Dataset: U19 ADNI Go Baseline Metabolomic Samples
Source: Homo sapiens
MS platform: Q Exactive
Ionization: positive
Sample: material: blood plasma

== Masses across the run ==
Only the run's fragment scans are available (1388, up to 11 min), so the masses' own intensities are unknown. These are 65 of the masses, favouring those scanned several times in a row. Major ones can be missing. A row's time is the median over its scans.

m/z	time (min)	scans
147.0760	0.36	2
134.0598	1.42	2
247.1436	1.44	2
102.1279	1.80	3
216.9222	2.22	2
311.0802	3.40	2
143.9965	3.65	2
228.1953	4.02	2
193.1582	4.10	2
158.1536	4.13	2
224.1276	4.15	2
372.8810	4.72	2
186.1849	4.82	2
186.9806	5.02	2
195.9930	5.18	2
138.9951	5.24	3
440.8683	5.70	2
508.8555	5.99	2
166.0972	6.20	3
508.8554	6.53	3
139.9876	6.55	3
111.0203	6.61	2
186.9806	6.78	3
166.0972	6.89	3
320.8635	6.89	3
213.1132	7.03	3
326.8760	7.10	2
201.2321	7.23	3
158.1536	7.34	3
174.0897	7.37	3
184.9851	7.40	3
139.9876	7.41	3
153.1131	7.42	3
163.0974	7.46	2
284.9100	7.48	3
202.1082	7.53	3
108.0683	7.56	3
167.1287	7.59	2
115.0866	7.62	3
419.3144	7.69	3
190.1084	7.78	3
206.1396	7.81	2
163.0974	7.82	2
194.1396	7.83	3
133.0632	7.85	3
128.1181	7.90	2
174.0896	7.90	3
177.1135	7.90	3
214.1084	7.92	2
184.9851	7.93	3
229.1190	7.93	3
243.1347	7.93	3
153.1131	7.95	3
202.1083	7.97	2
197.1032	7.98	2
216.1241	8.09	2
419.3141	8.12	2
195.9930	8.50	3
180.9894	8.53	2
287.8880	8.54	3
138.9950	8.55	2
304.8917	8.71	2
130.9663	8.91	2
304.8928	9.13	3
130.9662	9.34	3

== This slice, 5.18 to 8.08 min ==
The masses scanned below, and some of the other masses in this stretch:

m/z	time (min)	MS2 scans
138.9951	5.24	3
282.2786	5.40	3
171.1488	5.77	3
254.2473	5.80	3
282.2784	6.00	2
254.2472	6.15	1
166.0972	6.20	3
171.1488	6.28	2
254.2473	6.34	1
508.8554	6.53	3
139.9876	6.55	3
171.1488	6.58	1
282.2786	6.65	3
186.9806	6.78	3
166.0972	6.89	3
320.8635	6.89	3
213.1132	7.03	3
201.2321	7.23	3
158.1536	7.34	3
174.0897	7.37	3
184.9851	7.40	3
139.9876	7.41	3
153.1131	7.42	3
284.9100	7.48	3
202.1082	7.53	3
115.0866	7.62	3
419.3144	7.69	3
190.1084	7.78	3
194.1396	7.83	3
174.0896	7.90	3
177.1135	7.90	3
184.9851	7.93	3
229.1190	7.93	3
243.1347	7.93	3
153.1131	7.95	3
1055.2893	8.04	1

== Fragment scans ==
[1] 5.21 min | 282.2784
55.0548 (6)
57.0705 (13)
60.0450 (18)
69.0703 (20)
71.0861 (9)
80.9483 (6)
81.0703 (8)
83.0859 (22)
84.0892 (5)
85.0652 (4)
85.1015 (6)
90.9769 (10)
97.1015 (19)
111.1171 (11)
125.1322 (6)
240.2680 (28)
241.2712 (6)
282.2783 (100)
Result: Composition C18H36NO+; not identified further.
Assigned peaks: 55.0548 C4H7+; 57.0705 C4H9+; 60.0450 C2H6NO+; 69.0703 C5H9+; 71.0861 C5H11+; 81.0703 C6H9+; 83.0859 C6H11+; 85.0652 C5H9O+; 85.1015 C6H13+; 97.1015 C7H13+; 111.1171 C8H15+; 125.1322 C9H17+; 240.2680 C16H34N+; 282.2783 C18H36NO+ precursor
Possible structures (probability): N-[(E)-hexadec-2-enyl]acetamide, CCCCCCCCCCCCCC=CCNC(C)=O as [M+H]+ 44%; N-[(2S,3R)-3-hydroxyhexadecan-2-yl]acetamide, CCCCCCCCCCCCCC(O)C(C)NC(C)=O as [M+H-H2O]+ 8%; other 48%

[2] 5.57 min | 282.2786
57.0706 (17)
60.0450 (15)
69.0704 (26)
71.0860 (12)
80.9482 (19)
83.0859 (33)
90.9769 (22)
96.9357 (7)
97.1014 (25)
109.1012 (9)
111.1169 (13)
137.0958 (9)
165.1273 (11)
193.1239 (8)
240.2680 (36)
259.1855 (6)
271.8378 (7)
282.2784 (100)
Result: Composition C18H36NO+; not identified further.
Assigned peaks: 57.0706 C4H9+; 60.0450 C2H6NO+; 69.0704 C5H9+; 71.0860 C5H11+; 83.0859 C6H11+; 97.1014 C7H13+; 109.1012 C8H13+; 111.1169 C8H15+; 137.0958 C9H13O+; 240.2680 C16H34N+; 282.2784 C18H36NO+ precursor
Possible structures (probability): CCCCCCC=CCCCCCCCCNC(C)=O as [M+H]+ (in silico) 8%; N-[(2S,3R)-3-hydroxyhexadecan-2-yl]acetamide, CCCCCCCCCCCCCC(O)C(C)NC(C)=O as [M+H-H2O]+ 4%; other 88%

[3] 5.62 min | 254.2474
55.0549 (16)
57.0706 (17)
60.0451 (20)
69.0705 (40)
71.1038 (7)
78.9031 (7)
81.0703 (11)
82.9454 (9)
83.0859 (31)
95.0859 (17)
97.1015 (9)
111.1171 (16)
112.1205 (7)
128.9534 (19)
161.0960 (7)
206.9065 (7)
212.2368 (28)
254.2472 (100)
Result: Composition C16H32NO+; not identified further.
Assigned peaks: 55.0549 C4H7+; 57.0706 C4H9+; 60.0451 C2H6NO+; 69.0705 C5H9+; 81.0703 C6H9+; 83.0859 C6H11+; 95.0859 C7H11+; 97.1015 C7H13+; 111.1171 C8H15+; 212.2368 C14H30N+; 254.2472 C16H32NO+ precursor
Possible structures (probability): N-[(Z)-tetradec-9-enyl]acetamide, CCCCC=CCCCCCCCCNC(C)=O as [M+H]+ 12%; N-(3-hydroxytetradecan-2-yl)acetamide, CCCCCCCCCCCC(O)C(C)NC(C)=O as [M+H-H2O]+ 7%; other 81%

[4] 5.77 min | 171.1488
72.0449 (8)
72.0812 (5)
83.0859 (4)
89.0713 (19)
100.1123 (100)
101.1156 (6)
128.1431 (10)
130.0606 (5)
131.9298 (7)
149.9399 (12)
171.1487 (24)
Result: C9H19N2O+; most likely C9H18N2O as [M+H]+. No structure assigned.
Assigned peaks: 72.0449 C3H6NO+; 72.0812 C4H10N+; 83.0859 C6H11+; 89.0713 C3H9N2O+; 100.1123 C6H14N+; 128.1431 C8H18N+; 171.1487 C9H19N2O+ precursor
Possible structures for C9H18N2O [M+H]+ (probability): 2-amino-N-cyclohexylpropanamide, CC(N)C(=O)NC1CCCCC1 21%; other 79%

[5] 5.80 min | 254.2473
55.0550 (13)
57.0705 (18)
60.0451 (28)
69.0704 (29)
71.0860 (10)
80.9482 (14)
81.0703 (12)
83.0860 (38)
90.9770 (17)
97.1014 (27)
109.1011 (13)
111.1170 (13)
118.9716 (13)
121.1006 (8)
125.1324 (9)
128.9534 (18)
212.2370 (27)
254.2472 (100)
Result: Composition C16H32NO+; not identified further.
Assigned peaks: 55.0550 C4H7+; 57.0705 C4H9+; 60.0451 C2H6NO+; 69.0704 C5H9+; 71.0860 C5H11+; 81.0703 C6H9+; 83.0860 C6H11+; 97.1014 C7H13+; 109.1011 C8H13+; 111.1170 C8H15+; 121.1006 C9H13+; 125.1324 C9H17+; 212.2370 C14H30N+; 254.2472 C16H32NO+ precursor
Possible structures (probability): N-[(Z)-tetradec-9-enyl]acetamide, CCCCC=CCCCCCCCCNC(C)=O as [M+H]+ 12%; N-(3-hydroxytetradecan-2-yl)acetamide, CCCCCCCCCCCC(O)C(C)NC(C)=O as [M+H-H2O]+ 7%; other 81%

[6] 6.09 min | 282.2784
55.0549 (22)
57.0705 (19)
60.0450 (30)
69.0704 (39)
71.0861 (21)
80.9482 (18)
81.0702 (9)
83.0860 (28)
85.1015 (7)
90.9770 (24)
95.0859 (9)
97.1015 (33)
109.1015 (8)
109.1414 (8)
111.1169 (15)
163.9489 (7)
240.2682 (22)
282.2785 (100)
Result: Composition C18H36NO+; not identified further.
Assigned peaks: 55.0549 C4H7+; 57.0705 C4H9+; 60.0450 C2H6NO+; 69.0704 C5H9+; 71.0861 C5H11+; 81.0702 C6H9+; 83.0860 C6H11+; 85.1015 C6H13+; 95.0859 C7H11+; 97.1015 C7H13+; 109.1015 C8H13+; 111.1169 C8H15+; 240.2682 C16H34N+; 282.2785 C18H36NO+ precursor
Possible structures (probability): N-[(E)-hexadec-2-enyl]acetamide, CCCCCCCCCCCCCC=CCNC(C)=O as [M+H]+ 44%; N-[(2S,3R)-3-hydroxyhexadecan-2-yl]acetamide, CCCCCCCCCCCCCC(O)C(C)NC(C)=O as [M+H-H2O]+ 8%; other 48%

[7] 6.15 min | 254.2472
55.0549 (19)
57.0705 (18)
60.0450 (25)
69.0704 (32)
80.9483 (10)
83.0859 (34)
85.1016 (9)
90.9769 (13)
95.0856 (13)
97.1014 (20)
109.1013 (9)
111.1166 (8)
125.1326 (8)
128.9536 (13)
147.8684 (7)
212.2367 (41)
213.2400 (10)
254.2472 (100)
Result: Composition C16H32NO+; not identified further.
Assigned peaks: 55.0549 C4H7+; 57.0705 C4H9+; 60.0450 C2H6NO+; 69.0704 C5H9+; 83.0859 C6H11+; 85.1016 C6H13+; 95.0856 C7H11+; 97.1014 C7H13+; 109.1013 C8H13+; 111.1166 C8H15+; 125.1326 C9H17+; 212.2367 C14H30N+; 254.2472 C16H32NO+ precursor
Possible structures (probability): N-[(Z)-tetradec-9-enyl]acetamide, CCCCC=CCCCCCCCCNC(C)=O as [M+H]+ 12%; N-(3-hydroxytetradecan-2-yl)acetamide, CCCCCCCCCCCC(O)C(C)NC(C)=O as [M+H-H2O]+ 7%; other 81%

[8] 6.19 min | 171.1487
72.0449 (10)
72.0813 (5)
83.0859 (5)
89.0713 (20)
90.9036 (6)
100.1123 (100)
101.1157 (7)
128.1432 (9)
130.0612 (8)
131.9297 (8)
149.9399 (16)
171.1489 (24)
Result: C9H19N2O+; most likely C9H18N2O as [M+H]+. No structure assigned.
Assigned peaks: 72.0449 C3H6NO+; 72.0813 C4H10N+; 83.0859 C6H11+; 89.0713 C3H9N2O+; 100.1123 C6H14N+; 128.1432 C8H18N+; 171.1489 C9H19N2O+ precursor
Possible structures for C9H18N2O [M+H]+ (probability): 2-amino-N-cyclohexylpropanamide, CC(N)C(=O)NC1CCCCC1 21%; other 79%

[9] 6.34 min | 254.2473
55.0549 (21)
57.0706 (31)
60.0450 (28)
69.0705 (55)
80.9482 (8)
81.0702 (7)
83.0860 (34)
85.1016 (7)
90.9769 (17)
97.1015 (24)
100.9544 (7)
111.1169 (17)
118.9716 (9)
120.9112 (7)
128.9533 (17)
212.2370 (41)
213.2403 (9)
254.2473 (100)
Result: Composition C16H32NO+; not identified further.
Assigned peaks: 55.0549 C4H7+; 57.0706 C4H9+; 60.0450 C2H6NO+; 69.0705 C5H9+; 81.0702 C6H9+; 83.0860 C6H11+; 85.1016 C6H13+; 97.1015 C7H13+; 111.1169 C8H15+; 212.2370 C14H30N+; 254.2473 C16H32NO+ precursor
Possible structures (probability): N-[(Z)-tetradec-9-enyl]acetamide, CCCCC=CCCCCCCCCNC(C)=O as [M+H]+ 12%; N-(3-hydroxytetradecan-2-yl)acetamide, CCCCCCCCCCCC(O)C(C)NC(C)=O as [M+H-H2O]+ 7%; other 81%

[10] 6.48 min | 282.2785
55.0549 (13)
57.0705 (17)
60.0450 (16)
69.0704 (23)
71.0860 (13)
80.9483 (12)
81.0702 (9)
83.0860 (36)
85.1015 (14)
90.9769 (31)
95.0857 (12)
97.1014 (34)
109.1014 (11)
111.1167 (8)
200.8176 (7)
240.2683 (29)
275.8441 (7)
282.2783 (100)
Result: Composition C18H36NO+; not identified further.
Assigned peaks: 55.0549 C4H7+; 57.0705 C4H9+; 60.0450 C2H6NO+; 69.0704 C5H9+; 71.0860 C5H11+; 81.0702 C6H9+; 83.0860 C6H11+; 85.1015 C6H13+; 95.0857 C7H11+; 97.1014 C7H13+; 109.1014 C8H13+; 111.1167 C8H15+; 240.2683 C16H34N+; 282.2783 C18H36NO+ precursor

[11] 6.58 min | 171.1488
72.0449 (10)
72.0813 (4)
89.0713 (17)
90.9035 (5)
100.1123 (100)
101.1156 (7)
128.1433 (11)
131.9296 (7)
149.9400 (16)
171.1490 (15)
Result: C9H19N2O+; most likely C9H18N2O as [M+H]+. No structure assigned.
Assigned peaks: 72.0449 C3H6NO+; 72.0813 C4H10N+; 89.0713 C3H9N2O+; 100.1123 C6H14N+; 128.1433 C8H18N+; 171.1490 C9H19N2O+ precursor
Possible structures for C9H18N2O [M+H]+ (probability): 2-amino-N-cyclohexylpropanamide, CC(N)C(=O)NC1CCCCC1 21%; other 79%

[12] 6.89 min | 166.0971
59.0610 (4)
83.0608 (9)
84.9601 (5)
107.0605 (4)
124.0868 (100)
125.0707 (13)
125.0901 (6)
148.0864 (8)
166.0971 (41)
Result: C8H12N3O+; most likely C8H11N3O as [M+H]+. No structure assigned.
Assigned peaks: 59.0610 C2H7N2+; 83.0608 C4H7N2+; 107.0605 C6H7N2+; 124.0868 C6H10N3+; 125.0707 C6H9N2O+; 148.0864 C8H10N3+; 166.0971 C8H12N3O+ precursor
Possible structures for C8H11N3O [M+H]+ (probability): N-(2,5-dimethylpyrimidin-4-yl)acetamide, CC(=O)Nc1nc(C)ncc1C (in silico) 9%; CC(=O)Nc1cnc(C)nc1C (in silico) 4%; CC(=O)Nc1nc(C)cnc1C (in silico) 4%; other 83%

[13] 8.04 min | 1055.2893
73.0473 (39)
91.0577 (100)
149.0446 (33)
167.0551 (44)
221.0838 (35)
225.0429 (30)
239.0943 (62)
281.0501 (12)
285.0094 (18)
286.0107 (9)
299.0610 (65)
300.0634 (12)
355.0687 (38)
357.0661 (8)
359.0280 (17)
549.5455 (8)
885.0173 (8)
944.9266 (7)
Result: Small ions: 149.0446 C5H9O5+. No formula scored well. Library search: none.

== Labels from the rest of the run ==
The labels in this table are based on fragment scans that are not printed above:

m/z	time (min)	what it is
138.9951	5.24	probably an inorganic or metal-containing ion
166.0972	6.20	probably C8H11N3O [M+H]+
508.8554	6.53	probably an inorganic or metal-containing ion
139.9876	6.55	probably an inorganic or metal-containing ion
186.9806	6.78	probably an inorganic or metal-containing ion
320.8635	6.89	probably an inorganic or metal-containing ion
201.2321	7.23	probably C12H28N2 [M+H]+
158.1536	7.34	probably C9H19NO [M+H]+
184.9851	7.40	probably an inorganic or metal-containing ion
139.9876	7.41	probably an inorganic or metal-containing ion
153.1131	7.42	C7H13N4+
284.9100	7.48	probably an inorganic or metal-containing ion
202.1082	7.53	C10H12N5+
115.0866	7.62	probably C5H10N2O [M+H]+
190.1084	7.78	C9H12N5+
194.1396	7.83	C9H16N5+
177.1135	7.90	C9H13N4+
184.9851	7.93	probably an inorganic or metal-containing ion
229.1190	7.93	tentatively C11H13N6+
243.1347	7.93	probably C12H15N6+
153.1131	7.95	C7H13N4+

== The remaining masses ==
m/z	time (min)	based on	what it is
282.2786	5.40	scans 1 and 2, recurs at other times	C18H36NO+ (perhaps background, or a peak's tail)
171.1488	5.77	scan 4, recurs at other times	probably C9H18N2O [M+H]+ (perhaps background, or a peak's tail)
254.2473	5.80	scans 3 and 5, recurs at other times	C16H32NO+ (perhaps background, or a peak's tail)
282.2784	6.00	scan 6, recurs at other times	C18H36NO+ (perhaps background, or a peak's tail)
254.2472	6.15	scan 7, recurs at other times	C16H32NO+ (perhaps background, or a peak's tail)
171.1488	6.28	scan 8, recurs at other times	probably C9H18N2O [M+H]+ (perhaps background, or a peak's tail)
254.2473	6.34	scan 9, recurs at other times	C16H32NO+ (perhaps background, or a peak's tail)
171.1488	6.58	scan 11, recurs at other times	probably C9H18N2O [M+H]+ (perhaps background, or a peak's tail)
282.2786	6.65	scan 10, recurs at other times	C18H36NO+ (perhaps background, or a peak's tail)
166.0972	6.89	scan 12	probably C8H11N3O [M+H]+
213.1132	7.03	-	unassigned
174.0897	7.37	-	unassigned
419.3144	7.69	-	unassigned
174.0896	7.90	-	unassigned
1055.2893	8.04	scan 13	unassigned